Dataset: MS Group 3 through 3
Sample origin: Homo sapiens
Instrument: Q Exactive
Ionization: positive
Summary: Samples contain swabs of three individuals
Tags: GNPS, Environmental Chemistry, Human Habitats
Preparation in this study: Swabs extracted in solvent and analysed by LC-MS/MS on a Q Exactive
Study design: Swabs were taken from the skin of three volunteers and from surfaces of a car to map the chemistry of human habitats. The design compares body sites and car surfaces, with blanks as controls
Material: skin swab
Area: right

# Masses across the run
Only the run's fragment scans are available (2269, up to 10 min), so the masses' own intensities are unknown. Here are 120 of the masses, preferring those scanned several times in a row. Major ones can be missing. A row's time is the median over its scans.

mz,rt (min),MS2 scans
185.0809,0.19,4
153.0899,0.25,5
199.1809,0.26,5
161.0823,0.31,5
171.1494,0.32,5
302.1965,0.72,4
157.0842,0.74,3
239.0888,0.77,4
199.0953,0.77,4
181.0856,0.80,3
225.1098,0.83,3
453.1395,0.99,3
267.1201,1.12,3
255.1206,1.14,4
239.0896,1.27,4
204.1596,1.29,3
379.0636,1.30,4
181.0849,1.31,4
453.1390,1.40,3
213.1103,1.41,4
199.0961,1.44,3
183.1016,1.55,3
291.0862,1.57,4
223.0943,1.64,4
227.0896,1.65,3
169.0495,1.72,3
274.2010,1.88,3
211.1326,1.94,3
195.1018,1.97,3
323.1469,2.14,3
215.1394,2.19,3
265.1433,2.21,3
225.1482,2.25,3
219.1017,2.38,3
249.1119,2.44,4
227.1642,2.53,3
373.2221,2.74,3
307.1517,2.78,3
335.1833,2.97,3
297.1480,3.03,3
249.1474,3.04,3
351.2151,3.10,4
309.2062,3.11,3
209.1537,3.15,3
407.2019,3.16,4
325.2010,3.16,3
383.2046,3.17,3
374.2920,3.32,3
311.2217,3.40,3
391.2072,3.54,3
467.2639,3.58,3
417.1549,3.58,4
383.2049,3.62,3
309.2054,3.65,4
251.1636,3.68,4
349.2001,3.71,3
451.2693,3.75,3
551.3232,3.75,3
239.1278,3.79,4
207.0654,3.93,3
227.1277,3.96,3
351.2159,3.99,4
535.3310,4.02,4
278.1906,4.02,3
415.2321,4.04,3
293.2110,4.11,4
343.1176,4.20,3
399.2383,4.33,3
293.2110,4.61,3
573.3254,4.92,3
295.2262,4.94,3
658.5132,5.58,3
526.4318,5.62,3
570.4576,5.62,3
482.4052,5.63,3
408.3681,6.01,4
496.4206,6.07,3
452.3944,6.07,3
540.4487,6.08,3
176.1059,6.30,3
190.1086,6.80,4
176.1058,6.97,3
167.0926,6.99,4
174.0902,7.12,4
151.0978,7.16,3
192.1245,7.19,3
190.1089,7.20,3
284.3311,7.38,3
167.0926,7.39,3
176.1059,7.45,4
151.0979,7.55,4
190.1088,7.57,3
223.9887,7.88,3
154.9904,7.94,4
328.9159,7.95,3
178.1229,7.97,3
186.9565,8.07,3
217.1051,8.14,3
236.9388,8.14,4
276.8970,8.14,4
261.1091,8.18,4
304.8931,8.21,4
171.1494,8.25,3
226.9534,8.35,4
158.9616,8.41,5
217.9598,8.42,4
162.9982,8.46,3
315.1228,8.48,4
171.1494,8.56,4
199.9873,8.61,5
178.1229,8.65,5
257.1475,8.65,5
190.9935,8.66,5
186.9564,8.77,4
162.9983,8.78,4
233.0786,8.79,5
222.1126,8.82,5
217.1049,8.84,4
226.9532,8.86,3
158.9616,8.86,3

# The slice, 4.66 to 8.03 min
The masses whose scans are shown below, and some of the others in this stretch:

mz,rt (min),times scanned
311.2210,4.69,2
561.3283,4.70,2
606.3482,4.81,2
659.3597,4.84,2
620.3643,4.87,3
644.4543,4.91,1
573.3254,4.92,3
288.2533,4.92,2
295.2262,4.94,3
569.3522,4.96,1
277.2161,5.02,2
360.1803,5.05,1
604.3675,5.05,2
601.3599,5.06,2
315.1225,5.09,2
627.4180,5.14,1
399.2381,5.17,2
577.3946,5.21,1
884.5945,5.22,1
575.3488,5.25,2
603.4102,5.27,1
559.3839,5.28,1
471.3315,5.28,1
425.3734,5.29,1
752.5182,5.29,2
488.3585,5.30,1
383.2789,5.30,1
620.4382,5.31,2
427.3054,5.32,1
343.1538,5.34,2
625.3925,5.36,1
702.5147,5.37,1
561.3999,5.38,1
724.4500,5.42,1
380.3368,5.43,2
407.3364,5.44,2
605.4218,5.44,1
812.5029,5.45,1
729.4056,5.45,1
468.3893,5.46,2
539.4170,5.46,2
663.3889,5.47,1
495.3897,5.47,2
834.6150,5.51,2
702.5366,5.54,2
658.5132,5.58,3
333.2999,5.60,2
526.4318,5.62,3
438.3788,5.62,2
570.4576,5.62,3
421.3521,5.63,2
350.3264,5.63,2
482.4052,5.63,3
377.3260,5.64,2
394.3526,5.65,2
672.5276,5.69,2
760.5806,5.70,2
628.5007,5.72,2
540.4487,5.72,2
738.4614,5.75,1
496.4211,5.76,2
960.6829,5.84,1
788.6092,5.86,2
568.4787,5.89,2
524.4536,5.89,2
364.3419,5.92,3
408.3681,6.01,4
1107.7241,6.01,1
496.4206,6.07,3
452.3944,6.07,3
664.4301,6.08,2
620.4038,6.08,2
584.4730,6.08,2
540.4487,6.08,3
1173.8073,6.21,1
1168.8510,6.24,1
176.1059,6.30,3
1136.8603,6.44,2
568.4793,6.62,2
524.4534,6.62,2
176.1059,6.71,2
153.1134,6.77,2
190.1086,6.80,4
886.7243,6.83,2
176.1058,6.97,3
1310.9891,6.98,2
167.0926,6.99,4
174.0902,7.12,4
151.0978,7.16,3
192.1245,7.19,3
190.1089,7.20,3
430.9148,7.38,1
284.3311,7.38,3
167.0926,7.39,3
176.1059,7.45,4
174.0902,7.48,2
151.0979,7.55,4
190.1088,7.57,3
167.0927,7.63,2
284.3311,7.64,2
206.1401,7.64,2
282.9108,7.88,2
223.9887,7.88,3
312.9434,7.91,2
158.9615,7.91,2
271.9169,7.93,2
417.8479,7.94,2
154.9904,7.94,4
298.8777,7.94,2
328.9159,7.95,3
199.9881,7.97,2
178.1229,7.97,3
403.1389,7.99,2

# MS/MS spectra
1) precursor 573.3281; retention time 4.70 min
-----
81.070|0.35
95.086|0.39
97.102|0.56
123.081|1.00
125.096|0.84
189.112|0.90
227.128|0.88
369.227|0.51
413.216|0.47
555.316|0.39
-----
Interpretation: Tentative formulas, best first: C29H49O11+, score 0.75; C30H45N4O7+, score 0.19. Assuming C29H49O11+: fragment formulas: 555.316 C29H47O10+, 413.216 C21H33O8+, 369.227 C20H33O6+, 227.128 C12H19O4+, 189.112 C9H17O4+, 125.096 C8H13O+, 97.102 C7H13+, 95.086 C7H11+, 81.070 C6H9+.

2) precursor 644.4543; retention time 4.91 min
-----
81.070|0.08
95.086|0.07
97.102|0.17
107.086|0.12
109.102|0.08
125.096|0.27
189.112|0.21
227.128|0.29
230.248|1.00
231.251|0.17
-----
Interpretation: Low-mass fragments fit 125.096 C8H13O+, 109.102 C8H13+, 107.086 C8H11+, 97.102 C7H13+, 95.086 C7H11+, 81.070 C6H9+. Tentative formulas, best first: C38H62NO7+, score 0.16.

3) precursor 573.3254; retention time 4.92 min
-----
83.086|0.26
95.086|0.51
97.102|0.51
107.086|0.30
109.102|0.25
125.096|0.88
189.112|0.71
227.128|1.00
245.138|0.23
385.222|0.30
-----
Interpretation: Tentative formulas, best first: C29H49O11+, score 0.51; C27H50NaO11+, score 0.10. Assuming C29H49O11+: assigned ions: 385.222 C20H33O7+, 245.138 C12H21O5+, 227.128 C12H19O4+, 189.112 C9H17O4+, 125.096 C8H13O+, 109.102 C8H13+, 107.086 C8H11+, 97.102 C7H13+, 95.086 C7H11+, 83.086 C6H11+.

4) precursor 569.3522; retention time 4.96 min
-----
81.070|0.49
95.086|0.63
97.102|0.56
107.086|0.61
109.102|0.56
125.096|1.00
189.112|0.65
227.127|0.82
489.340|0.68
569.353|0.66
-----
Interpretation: Low-mass fragments fit 125.096 C8H13O+, 109.102 C8H13+, 107.086 C8H11+, 97.102 C7H13+, 95.086 C7H11+, 81.070 C6H9+. Tentative formulas, best first: C28H49N4O8+, score 0.20.

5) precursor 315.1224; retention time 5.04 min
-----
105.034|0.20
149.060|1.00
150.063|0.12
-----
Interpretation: Likely Diethylene glycol dibenzoate, O=C(OCCOCCOC(=O)c1ccccc1)c1ccccc1 or a close isomer (C18H18O5, [M+H]+).
Possible structures for C18H18O5 [M+H]+ (probability): Diethylene glycol dibenzoate, O=C(OCCOCCOC(=O)c1ccccc1)c1ccccc1, p=42%; none of these, p=58%
Peaks: 149.060 = C9H9O2+; 105.034 = C7H5O+

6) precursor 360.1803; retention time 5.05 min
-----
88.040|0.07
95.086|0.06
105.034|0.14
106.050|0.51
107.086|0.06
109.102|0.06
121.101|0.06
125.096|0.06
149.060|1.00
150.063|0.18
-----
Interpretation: Tentative formulas, best first: C20H26NO5+, score 0.89. Assuming C20H26NO5+: assigned product ions: 149.060 C9H9O2+, 125.096 C8H13O+, 121.101 C9H13+, 109.102 C8H13+, 107.086 C8H11+, 106.050 C3H8NO3+, 105.034 C7H5O+, 95.086 C7H11+, 88.040 C3H6NO2+.

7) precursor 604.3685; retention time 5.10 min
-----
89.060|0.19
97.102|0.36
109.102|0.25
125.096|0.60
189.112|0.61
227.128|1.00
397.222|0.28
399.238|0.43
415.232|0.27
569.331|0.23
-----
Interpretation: Tentative composition C30H54NO11+.
Peaks: 569.331 = C30H49O10+; 415.232 = C21H35O8+; 399.238 = C21H35O7+; 397.222 = C21H33O7+; 227.128 = C12H19O4+; 189.112 = C9H17O4+; 125.096 = C8H13O+; 109.102 = C8H13+; 97.102 = C7H13+; 89.060 = C4H9O2+

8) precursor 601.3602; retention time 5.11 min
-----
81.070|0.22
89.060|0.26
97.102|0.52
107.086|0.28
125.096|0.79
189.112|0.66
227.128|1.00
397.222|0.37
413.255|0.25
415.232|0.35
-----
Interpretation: Tentative composition C31H53O11+. This ion alone may not settle the call.
Peaks: 415.232 = C21H35O8+; 413.255 = C22H37O7+; 397.222 = C21H33O7+; 227.128 = C12H19O4+; 189.112 = C9H17O4+; 125.096 = C8H13O+; 107.086 = C8H11+; 97.102 = C7H13+; 89.060 = C4H9O2+; 81.070 = C6H9+

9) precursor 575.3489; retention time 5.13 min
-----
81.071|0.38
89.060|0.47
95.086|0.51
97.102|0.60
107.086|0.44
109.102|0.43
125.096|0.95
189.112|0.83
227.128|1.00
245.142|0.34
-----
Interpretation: Low-mass fragments fit 125.096 C8H13O+, 109.102 C8H13+, 107.086 C8H11+, 97.102 C7H13+, 95.086 C7H11+, 89.060 C4H9O2+, 81.071 C6H9+. Often a marker: 89.060 (polyethylene glycol unit); isomers are possible.

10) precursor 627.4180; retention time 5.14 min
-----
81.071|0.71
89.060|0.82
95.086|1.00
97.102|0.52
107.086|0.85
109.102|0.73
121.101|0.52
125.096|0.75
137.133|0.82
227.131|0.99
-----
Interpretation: Low-mass fragments fit 137.133 C10H17+, 125.096 C8H13O+, 121.101 C9H13+, 109.102 C8H13+, 107.086 C8H11+, 97.102 C7H13+, 95.086 C7H11+, 89.060 C4H9O2+, 81.071 C6H9+. Often a marker: 89.060 (polyethylene glycol unit); isomers are possible.

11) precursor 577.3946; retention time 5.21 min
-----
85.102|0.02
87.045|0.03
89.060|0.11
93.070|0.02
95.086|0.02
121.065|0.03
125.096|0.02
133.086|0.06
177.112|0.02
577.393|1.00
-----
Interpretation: Ion C28H58NaO10+, likely [M+Na]+ of C28H58O10; structure open. Likely class: Organooxygen compounds. This ion alone may not settle the call.
Peaks: 577.393 = C28H58NaO10+ precursor; 177.112 = C8H17O4+; 133.086 = C6H13O3+; 125.096 = C8H13O+; 121.065 = C8H9O+; 95.086 = C7H11+; 93.070 = C7H9+; 89.060 = C4H9O2+; 87.045 = C4H7O2+; 85.102 = C6H13+

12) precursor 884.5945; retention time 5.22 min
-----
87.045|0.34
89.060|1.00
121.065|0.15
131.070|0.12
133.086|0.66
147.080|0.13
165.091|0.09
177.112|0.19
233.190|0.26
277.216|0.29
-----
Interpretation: Tentatively CC(C)(C)CC(C)(C)c1ccc(OCCOCCOCCOCCOCCOCCOCCOCCOCCOCCOCCOCCOCCOCCOCCO)cc1 (C44H82O16, [M+NH4]+).
Possible structures for C44H82O16 [M+NH4]+ (probability): CC(C)(C)CC(C)(C)c1ccc(OCCOCCOCCOCCOCCOCCOCCOCCOCCOCCOCCOCCOCCOCCOCCO)cc1, p=56%; none of these, p=44%
Peaks: 277.216 = C18H29O2+; 233.190 = C16H25O+; 177.112 = C8H17O4+; 165.091 = C10H13O2+; 147.080 = C10H11O+; 133.086 = C6H13O3+; 131.070 = C6H11O3+; 121.065 = C8H9O+; 89.060 = C4H9O2+; 87.045 = C4H7O2+

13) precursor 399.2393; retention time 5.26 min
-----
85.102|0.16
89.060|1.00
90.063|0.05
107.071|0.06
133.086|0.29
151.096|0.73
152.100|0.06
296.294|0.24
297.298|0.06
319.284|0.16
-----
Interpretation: [M+H]+ of C18H38O7S; a weak lead is 2-[2-(2-dodecoxyethoxy)ethoxy]ethyl hydrogen sulfate, CCCCCCCCCCCCOCCOCCOCCOS(=O)(=O)O or something close to it. Likely class: Organic sulfuric acids and derivatives.
Peaks: 319.284 = C18H39O4+; 151.096 = C6H15O4+; 133.086 = C6H13O3+; 107.071 = C4H11O3+; 89.060 = C4H9O2+; 85.102 = C6H13+

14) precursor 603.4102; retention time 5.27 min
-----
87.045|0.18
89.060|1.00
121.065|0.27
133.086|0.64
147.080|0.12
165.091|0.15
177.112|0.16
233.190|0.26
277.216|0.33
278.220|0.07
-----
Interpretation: Tentatively Igepal CA, CC(C)(C)CC(C)(C)c1ccc(OCCOCCOCCOCCOCCOCCOCCOCCOCCO)cc1 (C32H58O10, [M+H]+). Likely class: Benzene and substituted derivatives.
Possible structures for C32H58O10 [M+H]+ (probability): Igepal CA, CC(C)(C)CC(C)(C)c1ccc(OCCOCCOCCOCCOCCOCCOCCOCCOCCO)cc1, p=56%; none of these, p=44%
Peaks: 277.216 = C18H29O2+; 233.190 = C16H25O+; 177.112 = C8H17O4+; 165.091 = C10H13O2+; 147.080 = C10H11O+; 133.086 = C6H13O3+; 121.065 = C8H9O+; 89.060 = C4H9O2+; 87.045 = C4H7O2+

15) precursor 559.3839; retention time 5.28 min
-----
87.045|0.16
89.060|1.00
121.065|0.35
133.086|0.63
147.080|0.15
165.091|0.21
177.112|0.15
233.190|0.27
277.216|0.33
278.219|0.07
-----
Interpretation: [M+H]+ of C30H54O9; a weak lead is Anapoe-X-114, CC(C)(C)CC(C)(C)c1ccc(OCCOCCOCCOCCOCCOCCOCCOCCO)cc1 or something close to it. Likely class: Benzene and substituted derivatives.
Possible structures for C30H54O9 [M+H]+ (probability): Anapoe-X-114, CC(C)(C)CC(C)(C)c1ccc(OCCOCCOCCOCCOCCOCCOCCOCCO)cc1, p=41%; none of these, p=59%
Peaks: 277.216 = C18H29O2+; 233.190 = C16H25O+; 177.112 = C8H17O4+; 165.091 = C10H13O2+; 147.080 = C10H11O+; 133.086 = C6H13O3+; 121.065 = C8H9O+; 89.060 = C4H9O2+; 87.045 = C4H7O2+

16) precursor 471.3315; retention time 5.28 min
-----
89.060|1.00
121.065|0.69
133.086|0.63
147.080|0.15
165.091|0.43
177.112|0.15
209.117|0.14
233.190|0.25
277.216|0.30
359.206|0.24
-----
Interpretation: Likely CC(C)(C)CC(C)(C)c1ccc(OCCOCCOCCOCCOCCOCCO)cc1 (C26H46O7, [M+H]+). Likely class: Benzene and substituted derivatives.
Possible structures for C26H46O7 [M+H]+ (probability): CC(C)(C)CC(C)(C)c1ccc(OCCOCCOCCOCCOCCOCCO)cc1, p=71%; none of these, p=29%
Peaks: 359.206 = C18H31O7+ from *c1ccc(OCCOCCOCCOCCOCCOCCO)cc1; 277.216 = C18H29O2+ from *CCOCCOc1ccc(C(C)(C)CC(C)(C)C)cc1; 233.190 = C16H25O+ from *CCOc1ccc(C(C)(C)CC(C)(C)C)cc1; 209.117 = C12H17O3+; 165.091 = C10H13O2+; 147.080 = C10H11O+; 121.065 = C8H9O+

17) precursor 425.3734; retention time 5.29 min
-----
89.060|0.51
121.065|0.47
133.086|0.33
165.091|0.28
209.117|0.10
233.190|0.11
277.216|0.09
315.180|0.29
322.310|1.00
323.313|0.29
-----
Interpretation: Ion C25H49N2O3+, likely [M+H]+ of C25H48N2O3; structure open. Likely class: Carboxylic acids and derivatives.
Possible structures (probability): CCCCCCCCC=CCCCCCCCC(=O)NCCC[N+](C)(C)CC(=O)[O-] as [M+H]+, p=38%; CCCCCCCCC=CCCCCCCCC(=O)NCCC[N+](C)(C)CC(=O)O as [M]+, p=12%; none of these, p=50%
Peaks: 322.310 = C21H40NO+; 233.190 = C16H25O+; 209.117 = C12H17O3+; 165.091 = C10H13O2+; 121.065 = C8H9O+

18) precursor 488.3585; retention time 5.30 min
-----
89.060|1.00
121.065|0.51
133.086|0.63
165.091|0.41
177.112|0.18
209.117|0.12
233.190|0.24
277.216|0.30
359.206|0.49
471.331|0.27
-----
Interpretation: Comes out with scan 16, and the two masses fit one molecule, C26H46O7, as [M+H]+ there and [M+NH4]+ here. Likely CC(C)(C)CC(C)(C)c1ccc(OCCOCCOCCOCCOCCOCCO)cc1 (C26H46O7, [M+NH4]+). Likely class: Benzene and substituted derivatives.
Possible structures for C26H46O7 [M+NH4]+ (probability): CC(C)(C)CC(C)(C)c1ccc(OCCOCCOCCOCCOCCOCCO)cc1, p=77%; none of these, p=23%
Peaks: 471.331 = C26H47O7+; 359.206 = C18H31O7+ from *c1ccc(OCCOCCOCCOCCOCCOCCO)cc1; 233.190 = C16H25O+ from *CCOc1ccc(C(C)(C)CC(C)(C)C)cc1; 209.117 = C12H17O3+; 165.091 = C10H13O2+; 121.065 = C8H9O+

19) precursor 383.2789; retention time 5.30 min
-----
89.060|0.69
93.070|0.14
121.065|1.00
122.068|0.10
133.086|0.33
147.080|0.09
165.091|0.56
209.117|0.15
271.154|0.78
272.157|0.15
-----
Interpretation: Likely Triton X-45(n=4), CC(C)(C)CC(C)(C)c1ccc(OCCOCCOCCOCCO)cc1 (C22H38O5, [M+H]+). Likely class: Benzene and substituted derivatives.
Possible structures for C22H38O5 [M+H]+ (probability): Triton X-45(n=4), CC(C)(C)CC(C)(C)c1ccc(OCCOCCOCCOCCO)cc1, p=75%; none of these, p=25%
Peaks: 271.154 = C14H23O5+ from *c1ccc(OCCOCCOCCOCCO)cc1; 209.117 = C12H17O3+; 165.091 = C10H13O2+; 147.080 = C10H11O+; 121.065 = C8H9O+; 93.070 = C7H9+

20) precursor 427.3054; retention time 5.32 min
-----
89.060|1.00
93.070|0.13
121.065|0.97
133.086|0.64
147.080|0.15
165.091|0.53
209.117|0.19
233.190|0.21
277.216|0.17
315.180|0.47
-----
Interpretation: Likely CC(C)(C)CC(C)(C)c1ccc(OCCOCCOCCOCCOCCO)cc1 (C24H42O6, [M+H]+). Likely class: Benzene and substituted derivatives.
Possible structures for C24H42O6 [M+H]+ (probability): CC(C)(C)CC(C)(C)c1ccc(OCCOCCOCCOCCOCCO)cc1, p=71%; CCCCCC(C)(C)c1ccc(OCCOCCOCCOCCOCCO)cc1, p=3%; none of these, p=26%
Peaks: 315.180 = C16H27O6+ from *c1ccc(OCCOCCOCCOCCOCCO)cc1; 277.216 = C18H29O2+ from *CCOCCOc1ccc(C(C)(C)CC(C)(C)C)cc1; 233.190 = C16H25O+ from *CCOc1ccc(C(C)(C)CC(C)(C)C)cc1; 209.117 = C12H17O3+; 165.091 = C10H13O2+; 147.080 = C10H11O+; 121.065 = C8H9O+; 93.070 = C7H9+

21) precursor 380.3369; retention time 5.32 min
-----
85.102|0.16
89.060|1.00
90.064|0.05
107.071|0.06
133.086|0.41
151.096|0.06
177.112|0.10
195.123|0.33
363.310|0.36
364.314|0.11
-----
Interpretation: Likely 3,6,9,12-Tetraoxatetracosan-1-ol, CCCCCCCCCCCCOCCOCCOCCOCCO or a close isomer (C20H42O5, [M+NH4]+). Likely class: Organooxygen compounds.
Peaks: 363.310 = C20H43O5+; 195.123 = C8H19O5+; 151.096 = C6H15O4+; 107.071 = C4H11O3+; 85.102 = C6H13+

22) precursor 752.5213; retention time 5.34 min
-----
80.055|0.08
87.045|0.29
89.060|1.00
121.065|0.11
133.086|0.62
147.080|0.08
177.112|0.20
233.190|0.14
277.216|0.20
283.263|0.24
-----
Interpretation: Low-mass fragments fit 133.086 C6H13O3+, 121.065 C8H9O+, 89.060 C4H9O2+, 87.045 C4H7O2+. Often a marker: 133.086 (polyethylene glycol unit), 89.060 (polyethylene glycol unit); isomers are possible.

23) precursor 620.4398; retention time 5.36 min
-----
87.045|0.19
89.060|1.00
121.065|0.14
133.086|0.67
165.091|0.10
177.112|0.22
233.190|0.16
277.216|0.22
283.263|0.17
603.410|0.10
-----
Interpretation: Appears at about the same time as scan 14, and the two masses fit one molecule, C32H58O10, as [M+H]+ there and [M+NH4]+ here. Without that clue: [M+NH4]+ of C32H58O10; a weak lead is CCCCCCCCc1ccc(OCCOCCOCCOCCOCCOCCOCCOCCOCCO)cc1 or something close to it.
Possible structures for C32H58O10 [M+NH4]+ (probability): CCCCCCCCc1ccc(OCCOCCOCCOCCOCCOCCOCCOCCOCCO)cc1, p=18%; Igepal CA, CC(C)(C)CC(C)(C)c1ccc(OCCOCCOCCOCCOCCOCCOCCOCCOCCO)cc1, p=17%; none of these, p=65%
Peaks: 603.410 = C32H59O10+; 283.263 = C18H35O2+; 277.216 = C18H29O2+; 233.190 = C16H25O+; 177.112 = C8H17O4+; 165.091 = C10H13O2+; 133.086 = C6H13O3+; 121.065 = C8H9O+; 89.060 = C4H9O2+; 87.045 = C4H7O2+

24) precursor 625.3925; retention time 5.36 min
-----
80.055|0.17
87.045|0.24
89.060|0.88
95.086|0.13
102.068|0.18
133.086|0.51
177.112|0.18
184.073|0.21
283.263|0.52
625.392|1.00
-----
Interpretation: Low-mass fragments fit 133.086 C6H13O3+, 95.086 C7H11+, 89.060 C4H9O2+, 87.045 C4H7O2+. Often a marker: 133.086 (polyethylene glycol unit), 89.060 (polyethylene glycol unit); isomers are possible. Tentative formulas, best first: C34H57O10+, score 0.13; C32H58NaO10+, score 0.10.

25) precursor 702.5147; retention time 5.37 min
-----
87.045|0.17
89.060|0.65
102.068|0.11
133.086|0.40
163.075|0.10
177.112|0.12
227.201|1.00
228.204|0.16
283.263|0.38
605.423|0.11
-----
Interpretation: Tentative formulas, best first: C38H72NO10+, score 0.57. Assuming C38H72NO10+: assigned product ions: 283.263 C18H35O2+, 227.201 C14H27O2+, 163.075 C10H11O2+, 87.045 C4H7O2+.

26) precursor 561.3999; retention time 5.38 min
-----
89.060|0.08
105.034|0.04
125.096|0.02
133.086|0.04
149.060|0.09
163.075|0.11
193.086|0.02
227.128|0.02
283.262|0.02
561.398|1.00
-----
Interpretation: Tentative composition C28H58NaO9+. This ion alone may not settle the call.
Peaks: 561.398 = C28H58NaO9+ precursor; 283.262 = C18H35O2+; 227.128 = C12H19O4+; 193.086 = C11H13O3+; 163.075 = C10H11O2+; 149.060 = C9H9O2+; 133.086 = C6H13O3+; 125.096 = C8H13O+; 105.034 = C7H5O+; 89.060 = C4H9O2+

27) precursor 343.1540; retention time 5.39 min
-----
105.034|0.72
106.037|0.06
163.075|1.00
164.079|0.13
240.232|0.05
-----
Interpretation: Tentatively Di(propylene glycol) dibenzoate, CC(COCC(C)OC(=O)c1ccccc1)OC(=O)c1ccccc1 (C20H22O5, [M+H]+). Likely class: Benzene and substituted derivatives.
Possible structures for C20H22O5 [M+H]+ (probability): Di(propylene glycol) dibenzoate, CC(COCC(C)OC(=O)c1ccccc1)OC(=O)c1ccccc1, p=61%; 2-(2-benzoyloxypropoxy)propyl benzoate, CC(COC(=O)c1ccccc1)OCC(C)OC(=O)c1ccccc1, p=11%; 3-(3-benzoyloxypropoxy)propyl benzoate, O=C(OCCCOCCCOC(=O)c1ccccc1)c1ccccc1, p=10%; 2-(1-benzoyloxypropan-2-yloxy)propyl benzoate, CC(COC(=O)c1ccccc1)OC(C)COC(=O)c1ccccc1, p=9%; none of these, p=9%
Peaks: 163.075 = C10H11O2+; 105.034 = C7H5O+

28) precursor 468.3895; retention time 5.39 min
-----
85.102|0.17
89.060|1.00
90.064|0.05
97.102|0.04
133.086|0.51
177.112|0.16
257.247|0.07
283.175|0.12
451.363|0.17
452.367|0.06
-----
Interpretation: Ion C24H54NO7+, likely [M+NH4]+ of C24H50O7; structure open. Likely class: Organooxygen compounds.
Possible structures for C24H50O7 [M+NH4]+ (probability): Hexaethylene glycol monododecyl ether, CCCCCCCCCCCCOCCOCCOCCOCCOCCOCCO, p=38%; CCCCCCCCCCC(C)OCCOCCOCCOCCOCCOCCO (in silico), p=5%; none of these, p=57%
Peaks: 451.363 = C24H51O7+; 283.175 = C12H27O7+; 257.247 = C16H33O2+; 85.102 = C6H13+

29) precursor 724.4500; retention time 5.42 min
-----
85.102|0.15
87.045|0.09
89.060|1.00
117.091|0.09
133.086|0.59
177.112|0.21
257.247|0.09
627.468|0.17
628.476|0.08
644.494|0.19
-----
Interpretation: [M+NH4]+ of C32H66O14S; a weak lead is CCCCCCCCCCCCOCCOCCOCCOCCOCCOCCOCCOCCOCCOCCOS(=O)(=O)O or something close to it. Likely class: Organic sulfuric acids and derivatives.
Peaks: 627.468 = C32H67O11+; 257.247 = C16H33O2+; 177.112 = C8H17O4+; 133.086 = C6H13O3+; 117.091 = C6H13O2+; 89.060 = C4H9O2+; 87.045 = C4H7O2+; 85.102 = C6H13+

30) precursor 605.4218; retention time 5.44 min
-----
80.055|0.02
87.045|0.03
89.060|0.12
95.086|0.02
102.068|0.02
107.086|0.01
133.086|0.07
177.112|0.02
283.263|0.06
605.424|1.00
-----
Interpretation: Ion C30H62NaO10+, likely [M+Na]+ of C30H62O10; structure open. Likely class: Organooxygen compounds. This ion alone may not settle the call.
Peaks: 605.424 = C30H62NaO10+ precursor; 283.263 = C18H35O2+; 177.112 = C8H17O4+; 133.086 = C6H13O3+; 107.086 = C8H11+; 95.086 = C7H11+; 89.060 = C4H9O2+; 87.045 = C4H7O2+

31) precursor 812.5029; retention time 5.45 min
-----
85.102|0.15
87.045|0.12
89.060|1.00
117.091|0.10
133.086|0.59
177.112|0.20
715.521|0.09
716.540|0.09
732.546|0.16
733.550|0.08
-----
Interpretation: [M+NH4]+ of C36H74O16S; a weak lead is CCCCCCCCCCCCOCCOCCOCCOCCOCCOCCOCCOCCOCCOCCOCCOCCOS(=O)(=O)O or something close to it.
Peaks: 715.521 = C36H75O13+; 177.112 = C8H17O4+; 133.086 = C6H13O3+; 117.091 = C6H13O2+; 89.060 = C4H9O2+; 87.045 = C4H7O2+; 85.102 = C6H13+

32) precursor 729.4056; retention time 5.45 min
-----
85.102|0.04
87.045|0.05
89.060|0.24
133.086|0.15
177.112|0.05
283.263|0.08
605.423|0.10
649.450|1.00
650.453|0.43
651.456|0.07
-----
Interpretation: Appears at about the same time as scan 29, and together they fit one molecule, C32H66O14S, as [M+NH4]+ there and [M+Na]+ here. [M+Na]+ of C32H66O14S; a weak lead is CCCCCCCCCCCCOCCOCCOCCOCCOCCOCCOCCOCCOCCOCCOS(=O)(=O)O or something close to it.
Peaks: 649.450 = C32H66NaO11+; 605.423 = C30H62NaO10+; 283.263 = C18H35O2+; 177.112 = C8H17O4+; 133.086 = C6H13O3+; 89.060 = C4H9O2+; 87.045 = C4H7O2+; 85.102 = C6H13+

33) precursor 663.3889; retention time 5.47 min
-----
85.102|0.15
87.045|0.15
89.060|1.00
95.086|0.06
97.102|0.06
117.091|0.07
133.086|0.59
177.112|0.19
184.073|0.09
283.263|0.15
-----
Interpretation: Tentative formulas, best first: C40H55O8+, score 0.63. Top candidate: [M+H]+ of C40H54O8. Assuming C40H55O8+: assigned product ions: 283.263 C18H35O2+, 117.091 C6H13O2+, 97.102 C7H13+, 95.086 C7H11+, 87.045 C4H7O2+, 85.102 C6H13+.

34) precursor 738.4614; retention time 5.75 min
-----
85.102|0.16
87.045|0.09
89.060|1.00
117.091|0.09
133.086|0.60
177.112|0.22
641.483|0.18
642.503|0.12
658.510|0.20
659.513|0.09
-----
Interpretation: Low-mass fragments fit 133.086 C6H13O3+, 117.091 C6H13O2+, 89.060 C4H9O2+, 87.045 C4H7O2+, 85.102 C6H13+. Often a marker: 133.086 (polyethylene glycol unit), 89.060 (polyethylene glycol unit); isomers are possible.

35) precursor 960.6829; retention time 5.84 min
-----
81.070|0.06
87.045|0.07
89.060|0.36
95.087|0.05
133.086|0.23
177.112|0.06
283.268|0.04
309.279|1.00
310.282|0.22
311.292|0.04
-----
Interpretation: Tentative composition C48H98NO17+. This ion alone may not settle the call.
Peaks: 309.279 = C20H37O2+; 177.112 = C8H17O4+; 133.086 = C6H13O3+; 89.060 = C4H9O2+; 87.045 = C4H7O2+; 81.070 = C6H9+

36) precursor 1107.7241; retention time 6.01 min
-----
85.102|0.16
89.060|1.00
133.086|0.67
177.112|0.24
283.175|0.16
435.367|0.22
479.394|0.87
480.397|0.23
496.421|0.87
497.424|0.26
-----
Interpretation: Low-mass fragments fit 133.086 C6H13O3+, 89.060 C4H9O2+, 85.102 C6H13+. Often a marker: 133.086 (polyethylene glycol unit), 89.060 (polyethylene glycol unit); isomers are possible.

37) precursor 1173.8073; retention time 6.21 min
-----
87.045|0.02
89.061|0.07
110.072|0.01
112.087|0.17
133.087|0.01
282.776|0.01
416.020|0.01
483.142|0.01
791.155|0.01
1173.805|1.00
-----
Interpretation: Ion C58H118NaO21+, likely [M+Na]+ of C58H118O21; structure open. This ion alone may not settle the call.
Peaks: 1173.805 = C58H118NaO21+ precursor; 133.087 = C6H13O3+; 89.061 = C4H9O2+; 87.045 = C4H7O2+

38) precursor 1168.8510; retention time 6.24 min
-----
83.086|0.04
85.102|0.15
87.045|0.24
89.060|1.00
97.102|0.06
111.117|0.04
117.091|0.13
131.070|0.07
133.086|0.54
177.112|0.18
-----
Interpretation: Appears at about the same time as scan 37, and the two masses fit one molecule, C58H118O21, as [M+Na]+ there and [M+NH4]+ here. [M+NH4]+ of C58H118O21; a weak lead is CCCCCCCCCCCCCCCCCCOCCOCCOCCOCCOCCOCCOCCOCCOCCOCCOCCOCCOCCOCCOCCOCCOCCOCCOCCOCCO or something close to it.
Peaks: 177.112 = C8H17O4+; 133.086 = C6H13O3+; 131.070 = C6H11O3+; 117.091 = C6H13O2+; 111.117 = C8H15+; 97.102 = C7H13+; 89.060 = C4H9O2+; 87.045 = C4H7O2+; 85.102 = C6H13+; 83.086 = C6H11+

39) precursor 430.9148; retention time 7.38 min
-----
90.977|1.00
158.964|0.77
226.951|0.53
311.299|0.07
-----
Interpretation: Likely salt cluster ion.

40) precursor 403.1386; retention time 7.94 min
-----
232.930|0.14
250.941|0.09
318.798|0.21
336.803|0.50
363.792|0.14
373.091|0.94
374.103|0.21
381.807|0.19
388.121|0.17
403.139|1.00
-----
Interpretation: Ion C21H23O8+, likely [M+H]+ of C21H22O8; structure open.

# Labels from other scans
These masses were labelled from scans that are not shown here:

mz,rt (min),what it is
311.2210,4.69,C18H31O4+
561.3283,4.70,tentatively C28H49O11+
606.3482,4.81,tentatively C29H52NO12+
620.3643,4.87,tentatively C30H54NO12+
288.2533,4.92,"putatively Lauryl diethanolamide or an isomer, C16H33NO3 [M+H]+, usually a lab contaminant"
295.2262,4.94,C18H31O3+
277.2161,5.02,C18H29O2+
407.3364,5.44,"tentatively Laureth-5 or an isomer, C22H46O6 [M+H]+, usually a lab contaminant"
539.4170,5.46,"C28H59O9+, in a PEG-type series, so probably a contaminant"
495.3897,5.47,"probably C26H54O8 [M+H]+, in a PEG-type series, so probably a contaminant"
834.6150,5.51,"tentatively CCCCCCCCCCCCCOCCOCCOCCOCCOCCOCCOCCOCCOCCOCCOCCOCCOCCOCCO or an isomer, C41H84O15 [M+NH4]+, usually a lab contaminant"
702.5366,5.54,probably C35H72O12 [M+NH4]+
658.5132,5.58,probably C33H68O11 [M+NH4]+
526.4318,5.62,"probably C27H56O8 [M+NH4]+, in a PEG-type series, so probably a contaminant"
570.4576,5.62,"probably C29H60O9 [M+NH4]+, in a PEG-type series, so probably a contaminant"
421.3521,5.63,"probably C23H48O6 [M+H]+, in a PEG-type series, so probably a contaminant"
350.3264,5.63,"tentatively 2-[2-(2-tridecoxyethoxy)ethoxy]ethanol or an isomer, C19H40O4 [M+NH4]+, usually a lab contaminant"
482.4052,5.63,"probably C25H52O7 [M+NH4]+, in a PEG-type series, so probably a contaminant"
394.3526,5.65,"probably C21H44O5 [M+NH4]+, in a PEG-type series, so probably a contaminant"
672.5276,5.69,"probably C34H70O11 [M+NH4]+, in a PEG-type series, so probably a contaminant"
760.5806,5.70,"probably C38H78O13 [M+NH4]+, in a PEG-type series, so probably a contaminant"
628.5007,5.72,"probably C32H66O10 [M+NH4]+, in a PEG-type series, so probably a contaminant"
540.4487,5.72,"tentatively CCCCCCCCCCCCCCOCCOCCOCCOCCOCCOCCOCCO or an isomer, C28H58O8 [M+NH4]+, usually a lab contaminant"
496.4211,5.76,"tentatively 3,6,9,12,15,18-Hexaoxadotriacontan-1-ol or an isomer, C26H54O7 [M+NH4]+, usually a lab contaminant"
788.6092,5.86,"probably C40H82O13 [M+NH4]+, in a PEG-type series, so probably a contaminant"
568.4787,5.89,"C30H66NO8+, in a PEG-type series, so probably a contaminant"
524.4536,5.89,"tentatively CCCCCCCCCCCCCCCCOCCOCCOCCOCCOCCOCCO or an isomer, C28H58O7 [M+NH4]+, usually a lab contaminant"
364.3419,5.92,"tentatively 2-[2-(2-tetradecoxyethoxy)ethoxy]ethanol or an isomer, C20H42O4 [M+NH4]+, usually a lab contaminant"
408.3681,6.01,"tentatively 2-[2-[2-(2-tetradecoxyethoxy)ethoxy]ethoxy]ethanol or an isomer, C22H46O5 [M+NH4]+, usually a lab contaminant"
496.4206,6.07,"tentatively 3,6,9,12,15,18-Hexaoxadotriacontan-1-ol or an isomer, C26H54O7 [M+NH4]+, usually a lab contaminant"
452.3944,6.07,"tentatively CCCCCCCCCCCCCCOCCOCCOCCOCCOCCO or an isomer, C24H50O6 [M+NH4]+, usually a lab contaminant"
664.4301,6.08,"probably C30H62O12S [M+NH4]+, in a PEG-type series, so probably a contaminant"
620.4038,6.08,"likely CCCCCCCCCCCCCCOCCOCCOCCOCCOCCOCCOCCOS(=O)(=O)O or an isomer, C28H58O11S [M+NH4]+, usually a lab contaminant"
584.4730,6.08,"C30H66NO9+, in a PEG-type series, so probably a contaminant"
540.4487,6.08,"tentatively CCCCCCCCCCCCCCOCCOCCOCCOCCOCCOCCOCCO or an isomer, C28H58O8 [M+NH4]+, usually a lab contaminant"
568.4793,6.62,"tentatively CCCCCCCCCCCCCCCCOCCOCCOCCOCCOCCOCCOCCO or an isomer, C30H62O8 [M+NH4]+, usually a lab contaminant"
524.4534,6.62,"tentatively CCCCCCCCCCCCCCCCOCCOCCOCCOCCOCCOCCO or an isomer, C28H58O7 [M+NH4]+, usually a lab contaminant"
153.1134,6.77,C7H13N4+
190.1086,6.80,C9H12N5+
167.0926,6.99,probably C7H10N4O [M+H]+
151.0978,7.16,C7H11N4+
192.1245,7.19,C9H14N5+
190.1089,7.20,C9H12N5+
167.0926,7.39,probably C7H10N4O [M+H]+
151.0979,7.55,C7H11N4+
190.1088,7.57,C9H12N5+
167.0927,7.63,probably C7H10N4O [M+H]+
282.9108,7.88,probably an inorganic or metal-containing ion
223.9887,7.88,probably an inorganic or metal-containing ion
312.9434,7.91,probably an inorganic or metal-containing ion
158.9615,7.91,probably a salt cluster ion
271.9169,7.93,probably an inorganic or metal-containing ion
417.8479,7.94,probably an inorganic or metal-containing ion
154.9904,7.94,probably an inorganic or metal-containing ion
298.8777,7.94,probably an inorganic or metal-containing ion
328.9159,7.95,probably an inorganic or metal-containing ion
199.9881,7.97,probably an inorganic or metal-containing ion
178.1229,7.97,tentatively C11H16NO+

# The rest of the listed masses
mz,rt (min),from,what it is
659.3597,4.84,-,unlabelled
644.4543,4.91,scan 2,unlabelled
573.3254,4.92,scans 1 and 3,unlabelled
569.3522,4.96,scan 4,unlabelled
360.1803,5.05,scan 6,unlabelled
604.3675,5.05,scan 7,tentatively C30H54NO11+
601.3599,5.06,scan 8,tentatively C31H53O11+
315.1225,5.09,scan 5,"likely Diethylene glycol dibenzoate or an isomer, C18H18O5 [M+H]+, usually a lab contaminant"
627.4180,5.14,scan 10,unlabelled
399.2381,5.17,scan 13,"tentatively 2-[2-(2-dodecoxyethoxy)ethoxy]ethyl hydrogen sulfate or an isomer, C18H38O7S [M+H]+, usually a lab contaminant"
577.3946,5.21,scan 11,probably C28H58O10 [M+Na]+
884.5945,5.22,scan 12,"tentatively CC(C)(C)CC(C)(C)c1ccc(OCCOCCOCCOCCOCCOCCOCCOCCOCCOCCOCCOCCOCCOCCOCCO)cc1, C44H82O16 [M+NH4]+, usually a lab contaminant"
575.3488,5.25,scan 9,unlabelled
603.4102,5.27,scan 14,"tentatively Igepal CA, C32H58O10 [M+H]+, usually a lab contaminant"
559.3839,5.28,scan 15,"tentatively Anapoe-X-114 or an isomer, C30H54O9 [M+H]+, usually a lab contaminant"
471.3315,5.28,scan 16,"likely CC(C)(C)CC(C)(C)c1ccc(OCCOCCOCCOCCOCCOCCO)cc1, C26H46O7 [M+H]+, usually a lab contaminant"
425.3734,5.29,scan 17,probably C25H48N2O3 [M+H]+
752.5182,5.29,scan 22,unlabelled
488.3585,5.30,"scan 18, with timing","probably [M+NH4]+ of the molecule that gives 471.3315 (C26H46O7), usually a lab contaminant"
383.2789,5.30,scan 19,"likely Triton X-45(n=4), C22H38O5 [M+H]+, usually a lab contaminant"
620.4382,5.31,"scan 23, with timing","tentatively CCCCCCCCc1ccc(OCCOCCOCCOCCOCCOCCOCCOCCOCCO)cc1 or an isomer, C32H58O10 [M+NH4]+, usually a lab contaminant, though it may just be [M+NH4]+ of the molecule that gives 603.4102 (tentatively Igepal CA), usually a lab contaminant"
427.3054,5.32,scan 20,"likely CC(C)(C)CC(C)(C)c1ccc(OCCOCCOCCOCCOCCO)cc1, C24H42O6 [M+H]+, usually a lab contaminant"
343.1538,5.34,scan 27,"tentatively Di(propylene glycol) dibenzoate, C20H22O5 [M+H]+, usually a lab contaminant"
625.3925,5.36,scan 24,unlabelled
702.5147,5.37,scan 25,unlabelled
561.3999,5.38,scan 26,tentatively C28H58NaO9+
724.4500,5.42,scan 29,"tentatively CCCCCCCCCCCCOCCOCCOCCOCCOCCOCCOCCOCCOCCOCCOS(=O)(=O)O or an isomer, C32H66O14S [M+NH4]+, usually a lab contaminant"
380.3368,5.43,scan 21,"likely 3,6,9,12-Tetraoxatetracosan-1-ol or an isomer, C20H42O5 [M+NH4]+, usually a lab contaminant"
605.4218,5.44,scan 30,probably C30H62O10 [M+Na]+
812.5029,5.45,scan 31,"tentatively CCCCCCCCCCCCOCCOCCOCCOCCOCCOCCOCCOCCOCCOCCOCCOCCOS(=O)(=O)O or an isomer, C36H74O16S [M+NH4]+, usually a lab contaminant"
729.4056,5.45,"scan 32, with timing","probably [M+Na]+ of the molecule that gives 724.4500 (C32H66O14S), usually a lab contaminant"
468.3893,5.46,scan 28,"probably C24H50O7 [M+NH4]+, in a PEG-type series, so probably a contaminant"
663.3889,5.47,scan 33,unlabelled
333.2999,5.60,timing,"probably [M+H]+ of the molecule that gives 350.3264 (tentatively 2-[2-(2-tridecoxyethoxy)ethoxy]ethanol or an isomer), usually a lab contaminant"
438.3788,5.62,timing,"probably [M+NH4]+ of the molecule that gives 421.3521 (C23H48O6), in a PEG-type series, so probably a contaminant"
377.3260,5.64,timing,"probably [M+H]+ of the molecule that gives 394.3526 (C21H44O5), in a PEG-type series, so probably a contaminant"
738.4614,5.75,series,"probably an ethoxylated polymer, one of a series with steps of C2H4O"
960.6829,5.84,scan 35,tentatively C48H98NO17+
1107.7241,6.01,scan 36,unlabelled
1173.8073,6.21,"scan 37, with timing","probably [M+Na]+ of the molecule that gives 1168.8510 (C58H118O21), usually a lab contaminant"
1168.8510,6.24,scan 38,"tentatively CCCCCCCCCCCCCCCCCCOCCOCCOCCOCCOCCOCCOCCOCCOCCOCCOCCOCCOCCOCCOCCOCCOCCOCCOCCOCCO or an isomer, C58H118O21 [M+NH4]+, usually a lab contaminant"
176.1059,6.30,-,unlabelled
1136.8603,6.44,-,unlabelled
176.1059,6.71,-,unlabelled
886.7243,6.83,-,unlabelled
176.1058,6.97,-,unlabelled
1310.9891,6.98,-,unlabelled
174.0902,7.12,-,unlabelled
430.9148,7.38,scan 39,probably a salt cluster ion
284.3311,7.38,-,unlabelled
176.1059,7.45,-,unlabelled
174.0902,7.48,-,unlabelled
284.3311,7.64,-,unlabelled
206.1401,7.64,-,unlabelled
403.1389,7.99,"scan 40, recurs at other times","probably C21H22O8 [M+H]+ (perhaps background, or a peak's tail)"

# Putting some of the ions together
- At 5.28 min, 2 masses probably come from one molecule, likely CC(C)(C)CC(C)(C)c1ccc(OCCOCCOCCOCCOCCOCCO)cc1 (C26H46O7), usually a lab contaminant: 471.3315 [M+H]+ and 488.3585 [M+NH4]+.
- At 5.42 min, 2 masses probably come from one molecule, tentatively CCCCCCCCCCCCOCCOCCOCCOCCOCCOCCOCCOCCOCCOCCOS(=O)(=O)O or an isomer (C32H66O14S), usually a lab contaminant: 724.4500 [M+NH4]+ and 729.4056 [M+Na]+.
- At 5.63 min, 2 masses probably come from one molecule, C23H48O6, in a PEG-type series, so probably a contaminant: 421.3521 [M+H]+ and 438.3788 [M+NH4]+.
- At 5.63 min, 2 masses probably come from one molecule, tentatively 2-[2-(2-tridecoxyethoxy)ethoxy]ethanol or an isomer (C19H40O4), usually a lab contaminant: 350.3264 [M+NH4]+ and 333.2999 [M+H]+.
- At 5.65 min, 2 masses probably come from one molecule, C21H44O5, in a PEG-type series, so probably a contaminant: 394.3526 [M+NH4]+ and 377.3260 [M+H]+.
- At 6.24 min, 2 masses probably come from one molecule, tentatively CCCCCCCCCCCCCCCCCCOCCOCCOCCOCCOCCOCCOCCOCCOCCOCCOCCOCCOCCOCCOCCOCCOCCOCCOCCOCCO or an isomer (C58H118O21), usually a lab contaminant: 1168.8510 [M+NH4]+ and 1173.8073 [M+Na]+.